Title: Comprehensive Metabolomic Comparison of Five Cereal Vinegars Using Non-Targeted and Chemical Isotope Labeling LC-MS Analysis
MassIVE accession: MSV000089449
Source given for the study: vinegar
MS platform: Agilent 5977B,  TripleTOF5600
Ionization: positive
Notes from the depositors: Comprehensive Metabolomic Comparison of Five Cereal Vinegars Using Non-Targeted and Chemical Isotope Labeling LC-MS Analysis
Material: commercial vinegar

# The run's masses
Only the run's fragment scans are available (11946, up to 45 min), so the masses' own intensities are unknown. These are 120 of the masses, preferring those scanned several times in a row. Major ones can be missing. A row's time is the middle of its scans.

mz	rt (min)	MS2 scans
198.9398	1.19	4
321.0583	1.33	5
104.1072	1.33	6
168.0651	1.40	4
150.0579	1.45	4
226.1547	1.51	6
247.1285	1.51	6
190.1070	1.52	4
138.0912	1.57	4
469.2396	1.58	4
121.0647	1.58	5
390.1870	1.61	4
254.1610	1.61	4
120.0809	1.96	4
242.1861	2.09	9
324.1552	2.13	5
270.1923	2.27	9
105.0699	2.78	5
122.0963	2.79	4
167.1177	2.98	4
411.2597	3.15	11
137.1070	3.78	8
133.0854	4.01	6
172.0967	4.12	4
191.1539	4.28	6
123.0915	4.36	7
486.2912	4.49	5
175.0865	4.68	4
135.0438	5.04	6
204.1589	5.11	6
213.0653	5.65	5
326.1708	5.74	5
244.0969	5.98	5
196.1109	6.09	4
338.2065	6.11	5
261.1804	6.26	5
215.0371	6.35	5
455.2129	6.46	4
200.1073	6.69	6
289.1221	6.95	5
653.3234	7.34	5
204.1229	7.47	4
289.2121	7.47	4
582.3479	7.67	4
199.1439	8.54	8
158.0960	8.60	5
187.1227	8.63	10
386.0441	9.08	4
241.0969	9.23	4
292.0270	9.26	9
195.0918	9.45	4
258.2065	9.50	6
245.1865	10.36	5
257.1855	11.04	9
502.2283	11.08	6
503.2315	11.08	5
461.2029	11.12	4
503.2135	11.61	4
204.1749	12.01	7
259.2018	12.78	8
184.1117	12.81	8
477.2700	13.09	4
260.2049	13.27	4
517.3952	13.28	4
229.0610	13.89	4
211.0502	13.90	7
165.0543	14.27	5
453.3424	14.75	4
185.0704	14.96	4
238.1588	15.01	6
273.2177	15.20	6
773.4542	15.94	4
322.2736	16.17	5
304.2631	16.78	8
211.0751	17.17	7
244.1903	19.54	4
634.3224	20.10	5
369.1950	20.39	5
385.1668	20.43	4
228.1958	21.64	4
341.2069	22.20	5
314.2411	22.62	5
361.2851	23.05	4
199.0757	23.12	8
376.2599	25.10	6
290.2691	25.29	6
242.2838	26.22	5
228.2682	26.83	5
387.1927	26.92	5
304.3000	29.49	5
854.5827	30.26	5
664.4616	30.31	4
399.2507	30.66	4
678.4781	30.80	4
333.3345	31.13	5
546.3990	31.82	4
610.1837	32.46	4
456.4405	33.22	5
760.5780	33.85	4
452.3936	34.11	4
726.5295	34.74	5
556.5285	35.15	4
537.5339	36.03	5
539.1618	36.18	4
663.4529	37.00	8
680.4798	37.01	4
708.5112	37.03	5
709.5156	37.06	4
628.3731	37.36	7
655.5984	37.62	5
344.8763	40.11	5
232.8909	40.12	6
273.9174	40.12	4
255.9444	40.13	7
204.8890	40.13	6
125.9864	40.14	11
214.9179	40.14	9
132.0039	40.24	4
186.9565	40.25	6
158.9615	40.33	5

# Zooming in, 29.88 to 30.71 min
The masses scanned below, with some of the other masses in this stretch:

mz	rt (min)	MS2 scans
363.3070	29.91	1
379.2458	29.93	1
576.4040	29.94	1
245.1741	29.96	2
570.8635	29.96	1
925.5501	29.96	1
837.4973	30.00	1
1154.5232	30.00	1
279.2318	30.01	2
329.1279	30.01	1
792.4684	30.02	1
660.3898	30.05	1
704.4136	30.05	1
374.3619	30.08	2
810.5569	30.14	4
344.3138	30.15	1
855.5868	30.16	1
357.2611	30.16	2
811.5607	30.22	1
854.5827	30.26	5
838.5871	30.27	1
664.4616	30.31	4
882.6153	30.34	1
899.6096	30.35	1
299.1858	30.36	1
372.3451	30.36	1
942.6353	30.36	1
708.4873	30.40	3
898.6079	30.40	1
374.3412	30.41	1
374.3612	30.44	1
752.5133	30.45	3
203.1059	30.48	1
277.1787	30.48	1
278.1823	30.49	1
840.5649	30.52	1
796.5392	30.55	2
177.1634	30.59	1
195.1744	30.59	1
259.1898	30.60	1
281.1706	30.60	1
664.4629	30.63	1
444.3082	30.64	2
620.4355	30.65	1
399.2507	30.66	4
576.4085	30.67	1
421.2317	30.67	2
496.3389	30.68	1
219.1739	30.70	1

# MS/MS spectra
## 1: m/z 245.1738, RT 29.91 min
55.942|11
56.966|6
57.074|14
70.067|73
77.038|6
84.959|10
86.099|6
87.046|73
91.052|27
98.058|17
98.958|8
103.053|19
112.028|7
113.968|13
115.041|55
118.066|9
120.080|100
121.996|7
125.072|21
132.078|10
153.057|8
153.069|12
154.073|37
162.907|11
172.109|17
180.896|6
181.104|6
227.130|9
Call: Not annotated.

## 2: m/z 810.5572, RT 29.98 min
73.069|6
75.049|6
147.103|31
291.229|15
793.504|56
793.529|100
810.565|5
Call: Ion formula probably C41H80NO14+. A better scan would help confirm this. (p = 0.73)

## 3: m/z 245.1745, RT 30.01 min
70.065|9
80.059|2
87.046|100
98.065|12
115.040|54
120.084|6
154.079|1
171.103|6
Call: The ion is C13H25O4+. A better scan would help confirm this. Much of the strong signal is not assigned to this ion.

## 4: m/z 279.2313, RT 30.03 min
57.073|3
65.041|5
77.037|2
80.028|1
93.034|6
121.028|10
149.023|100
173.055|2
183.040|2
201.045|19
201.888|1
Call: Ion formula probably C18H31O2+. This ion alone may not settle the call. Much of the strong signal is not assigned to this ion.

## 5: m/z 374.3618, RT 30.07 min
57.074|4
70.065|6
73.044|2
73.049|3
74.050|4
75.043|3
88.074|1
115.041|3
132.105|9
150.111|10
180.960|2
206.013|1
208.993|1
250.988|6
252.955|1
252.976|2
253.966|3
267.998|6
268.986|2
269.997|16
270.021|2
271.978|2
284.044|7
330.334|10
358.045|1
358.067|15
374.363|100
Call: Fragments with one fitting formula: 75.043 C3H7O2+, 70.065 C4H8N+. Commonly read as 70.065 (proline immonium), though other structures fit.

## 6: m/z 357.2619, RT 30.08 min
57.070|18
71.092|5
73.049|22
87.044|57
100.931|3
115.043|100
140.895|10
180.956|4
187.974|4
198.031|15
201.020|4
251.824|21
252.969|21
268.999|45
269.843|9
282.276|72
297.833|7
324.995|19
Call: Fragments with one fitting formula: 87.044 C4H7O2+, 57.070 C4H9+.

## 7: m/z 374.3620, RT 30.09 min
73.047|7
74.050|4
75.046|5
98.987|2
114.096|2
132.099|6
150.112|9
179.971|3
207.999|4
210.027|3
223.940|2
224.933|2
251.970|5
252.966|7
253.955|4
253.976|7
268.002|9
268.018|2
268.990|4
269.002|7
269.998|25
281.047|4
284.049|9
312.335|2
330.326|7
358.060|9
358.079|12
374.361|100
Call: Ion formula probably C22H48NO3+.

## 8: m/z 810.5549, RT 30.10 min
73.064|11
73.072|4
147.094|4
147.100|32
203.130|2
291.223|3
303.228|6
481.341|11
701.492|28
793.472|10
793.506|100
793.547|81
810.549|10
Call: Ion formula probably C41H80NO14+. A better scan would help confirm this.

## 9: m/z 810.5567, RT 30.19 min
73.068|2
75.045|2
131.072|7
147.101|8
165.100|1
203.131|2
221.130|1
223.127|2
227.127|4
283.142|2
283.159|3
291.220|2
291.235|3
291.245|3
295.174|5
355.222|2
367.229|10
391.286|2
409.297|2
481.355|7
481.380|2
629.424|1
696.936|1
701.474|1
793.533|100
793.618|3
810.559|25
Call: Precursor loses NH3 to 793.533. Ion C41H80NO14+, likely [M+NH4]+ of C41H76O14; structure open. (p = 0.75)

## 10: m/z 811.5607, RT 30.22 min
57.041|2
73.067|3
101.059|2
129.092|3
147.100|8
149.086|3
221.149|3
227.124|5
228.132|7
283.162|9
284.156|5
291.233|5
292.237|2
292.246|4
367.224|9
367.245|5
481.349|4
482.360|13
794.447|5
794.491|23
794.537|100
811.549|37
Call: Precursor loses NH3 to 794.537. Ion formula probably C41H80NO14+. What was isolated is the M+1 isotope of that ion. (p = 0.79)

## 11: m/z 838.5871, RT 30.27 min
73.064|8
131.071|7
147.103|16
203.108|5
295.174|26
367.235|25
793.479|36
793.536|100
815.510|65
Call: Precursor loses C2H7N to 793.536. Fragments with one fitting formula: 147.103 C7H15O3+, 131.071 C6H11O3+.

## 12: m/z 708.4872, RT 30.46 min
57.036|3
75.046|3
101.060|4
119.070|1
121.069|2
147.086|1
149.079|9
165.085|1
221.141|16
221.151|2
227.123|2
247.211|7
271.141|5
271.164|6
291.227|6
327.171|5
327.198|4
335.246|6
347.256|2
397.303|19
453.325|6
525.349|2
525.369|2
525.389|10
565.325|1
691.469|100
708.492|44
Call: Ion C36H70NO12+, likely [M+NH4]+ of C36H66O12; structure open. (p = 0.82)

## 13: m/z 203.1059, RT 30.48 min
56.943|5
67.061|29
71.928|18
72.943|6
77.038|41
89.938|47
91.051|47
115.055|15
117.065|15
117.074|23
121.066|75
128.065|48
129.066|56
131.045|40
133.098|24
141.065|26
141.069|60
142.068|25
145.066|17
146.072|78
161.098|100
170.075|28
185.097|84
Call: Precursor loses H2O to 185.097. Fragments with one fitting formula: 115.055 C9H7+.

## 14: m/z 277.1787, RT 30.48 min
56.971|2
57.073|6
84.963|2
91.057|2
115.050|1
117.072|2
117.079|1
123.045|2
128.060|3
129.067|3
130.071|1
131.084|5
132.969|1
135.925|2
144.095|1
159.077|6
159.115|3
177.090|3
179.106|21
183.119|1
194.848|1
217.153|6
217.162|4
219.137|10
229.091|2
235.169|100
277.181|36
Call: Precursor loses C2H2O to 235.169. [M+H]+ of C17H24O3; probably C=C1C(C2C(CCC(C)=O)C2(C)C)=CCC1OC(C)=O or a near isomer. A better scan would help confirm this. (p = 0.72).
Possible structures for C17H24O3 [M+H]+ (probability):
C=C1C(C2C(CCC(C)=O)C2(C)C)=CCC1OC(C)=O, p=0.41
(2,6-ditert-butyl-4-formylphenyl) acetate, CC(=O)Oc1c(C(C)(C)C)cc(C=O)cc1C(C)(C)C, p=0.09
CC(=O)Oc1c(C)cc2c(c1O)C(C)CCC2C(C)C, p=0.03
other, p=0.47

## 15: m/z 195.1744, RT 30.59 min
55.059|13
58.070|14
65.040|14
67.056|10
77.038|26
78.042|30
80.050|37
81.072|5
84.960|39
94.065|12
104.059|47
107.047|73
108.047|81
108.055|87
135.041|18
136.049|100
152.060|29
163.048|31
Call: Ion formula probably C13H23O+. The call may need more than this one scan. Much of the strong signal is not assigned to this ion.

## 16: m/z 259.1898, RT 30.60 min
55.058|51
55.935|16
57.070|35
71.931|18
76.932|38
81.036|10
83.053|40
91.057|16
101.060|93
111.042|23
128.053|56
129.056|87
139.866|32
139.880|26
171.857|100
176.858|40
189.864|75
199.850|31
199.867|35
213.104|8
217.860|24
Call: Ion C14H27O4+, likely [M+H]+ of C14H26O4; structure open. Much of the strong signal is not assigned to this ion.

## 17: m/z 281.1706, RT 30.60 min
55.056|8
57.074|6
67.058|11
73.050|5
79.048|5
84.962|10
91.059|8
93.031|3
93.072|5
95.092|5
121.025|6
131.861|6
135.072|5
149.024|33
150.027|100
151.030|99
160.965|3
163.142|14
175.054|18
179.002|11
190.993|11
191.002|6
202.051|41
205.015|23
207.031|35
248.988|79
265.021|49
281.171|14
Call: Elutes with scan 16, and together they fit one molecule, C14H26O4, as [M+H]+ there and [M+Na]+ here. So this ion is probably C14H26NaO4+.

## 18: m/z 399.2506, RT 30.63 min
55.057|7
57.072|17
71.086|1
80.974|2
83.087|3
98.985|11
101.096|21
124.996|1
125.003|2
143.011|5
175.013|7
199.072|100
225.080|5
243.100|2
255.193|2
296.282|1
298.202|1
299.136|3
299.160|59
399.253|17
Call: C18H39O7P, seen as [M+H]+. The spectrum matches Tri(butoxyethyl)phosphate, CCCCOCCOP(=O)(OCCOCCCC)OCCOCCCC (MSI level 2).

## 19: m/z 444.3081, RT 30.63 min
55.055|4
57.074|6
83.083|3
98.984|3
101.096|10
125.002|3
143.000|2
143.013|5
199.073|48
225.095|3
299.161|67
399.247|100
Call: Ion C20H47NO7P+, likely [M+NH4]+ of C20H43O7P; structure open. (p = 0.87)

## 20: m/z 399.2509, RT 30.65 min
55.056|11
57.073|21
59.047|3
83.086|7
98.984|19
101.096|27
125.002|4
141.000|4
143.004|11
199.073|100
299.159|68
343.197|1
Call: Best structure, with high confidence: Tri(butoxyethyl)phosphate, CCCCOCCOP(=O)(OCCOCCCC)OCCOCCCC (C18H39O7P, [M+H]+). (p = 0.95).
Possible structures for C18H39O7P [M+H]+ (probability):
Tri(butoxyethyl)phosphate, CCCCOCCOP(=O)(OCCOCCCC)OCCOCCCC, p=0.95
other, p=0.05

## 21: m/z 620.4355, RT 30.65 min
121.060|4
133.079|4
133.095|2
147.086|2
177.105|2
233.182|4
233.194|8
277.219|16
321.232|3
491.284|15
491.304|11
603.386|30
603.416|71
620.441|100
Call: Ion formula probably C32H62NO10+. The call may need more than this one scan. (p = 0.65).
Possible structures for C32H58O10 [M+NH4]+ (probability):
Igepal CA, CC(C)(C)CC(C)(C)c1ccc(OCCOCCOCCOCCOCCOCCOCCOCCOCCO)cc1, p=0.37
CCCCCCCCc1ccc(OCCOCCOCCOCCOCCOCCOCCOCCOCCO)cc1, p=0.08
other, p=0.55

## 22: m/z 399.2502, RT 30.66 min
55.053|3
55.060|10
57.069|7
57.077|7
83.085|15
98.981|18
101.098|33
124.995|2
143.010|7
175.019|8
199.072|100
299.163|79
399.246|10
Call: Level 2: Tri(butoxyethyl)phosphate | C18H39O7P | [M+H]+ | O(CCCC)CCOP(=O)(OCCOCCCC)OCCOCCCC

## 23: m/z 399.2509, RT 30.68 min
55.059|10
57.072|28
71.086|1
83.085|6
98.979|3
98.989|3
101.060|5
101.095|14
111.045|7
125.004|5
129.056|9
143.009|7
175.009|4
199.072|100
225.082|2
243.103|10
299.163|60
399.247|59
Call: [M+H]+ of Tri(butoxyethyl)phosphate (C18H39O7P); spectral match. CCCCOCCOP(=O)(OCCOCCCC)OCCOCCCC

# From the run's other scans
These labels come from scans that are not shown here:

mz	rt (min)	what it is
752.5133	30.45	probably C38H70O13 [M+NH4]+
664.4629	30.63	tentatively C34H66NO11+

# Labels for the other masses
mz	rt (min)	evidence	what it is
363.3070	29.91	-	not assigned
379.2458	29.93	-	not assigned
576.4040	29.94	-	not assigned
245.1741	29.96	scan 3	probably C13H25O4+ (the spectrum may be mixed)
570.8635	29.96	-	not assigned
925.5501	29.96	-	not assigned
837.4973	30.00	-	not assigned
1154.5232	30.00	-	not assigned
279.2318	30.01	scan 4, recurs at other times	tentatively C18H31O2+ (the spectrum may be mixed) (perhaps background, or a peak's tail)
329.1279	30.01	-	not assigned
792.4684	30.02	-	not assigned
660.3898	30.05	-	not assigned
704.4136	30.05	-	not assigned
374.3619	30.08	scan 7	tentatively C22H48NO3+
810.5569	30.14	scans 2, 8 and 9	probably C41H76O14 [M+NH4]+, in a PEG-type series, so probably a contaminant
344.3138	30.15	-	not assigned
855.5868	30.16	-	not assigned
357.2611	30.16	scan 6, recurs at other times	not assigned (perhaps background, or a peak's tail)
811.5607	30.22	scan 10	perhaps an isotope peak of C41H80NO14+
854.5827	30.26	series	probably a PEG-type polymer or detergent, one of a series 44.026 Da apart in neutral mass
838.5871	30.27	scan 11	not assigned
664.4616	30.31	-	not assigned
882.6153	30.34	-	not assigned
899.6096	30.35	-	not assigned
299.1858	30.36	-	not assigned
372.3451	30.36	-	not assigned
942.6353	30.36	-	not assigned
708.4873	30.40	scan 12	probably C36H66O12 [M+NH4]+
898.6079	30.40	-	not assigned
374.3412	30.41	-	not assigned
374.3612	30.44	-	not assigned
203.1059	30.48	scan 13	not assigned
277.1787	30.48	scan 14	likely C=C1C(C2C(CCC(C)=O)C2(C)C)=CCC1OC(C)=O or an isomer, C17H24O3 [M+H]+
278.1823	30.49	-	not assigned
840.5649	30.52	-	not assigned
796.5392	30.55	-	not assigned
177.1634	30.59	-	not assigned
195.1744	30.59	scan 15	tentatively C13H23O+ (the spectrum may be mixed)
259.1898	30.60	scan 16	probably C14H26O4 [M+H]+ (the spectrum may be mixed)
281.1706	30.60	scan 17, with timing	probably [M+Na]+ of the molecule that gives 259.1898 (C14H26O4)
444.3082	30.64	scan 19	probably C20H43O7P [M+NH4]+
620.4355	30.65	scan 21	tentatively C32H62NO10+
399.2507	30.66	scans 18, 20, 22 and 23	putatively Tri(butoxyethyl)phosphate, C18H39O7P [M+H]+, usually a lab contaminant
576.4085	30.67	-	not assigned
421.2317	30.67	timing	probably [M+Na]+ of the molecule that gives 399.2507 (putatively Tri(butoxyethyl)phosphate), usually a lab contaminant
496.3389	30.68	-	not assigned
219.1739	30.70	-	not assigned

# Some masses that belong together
- At 30.60 min, 2 masses probably come from one molecule, C14H26O4: 259.1898 [M+H]+ and 281.1706 [M+Na]+.
- At 30.66 min, 2 masses probably come from one molecule, putatively Tri(butoxyethyl)phosphate (C18H39O7P), usually a lab contaminant: 399.2507 [M+H]+ and 421.2317 [M+Na]+.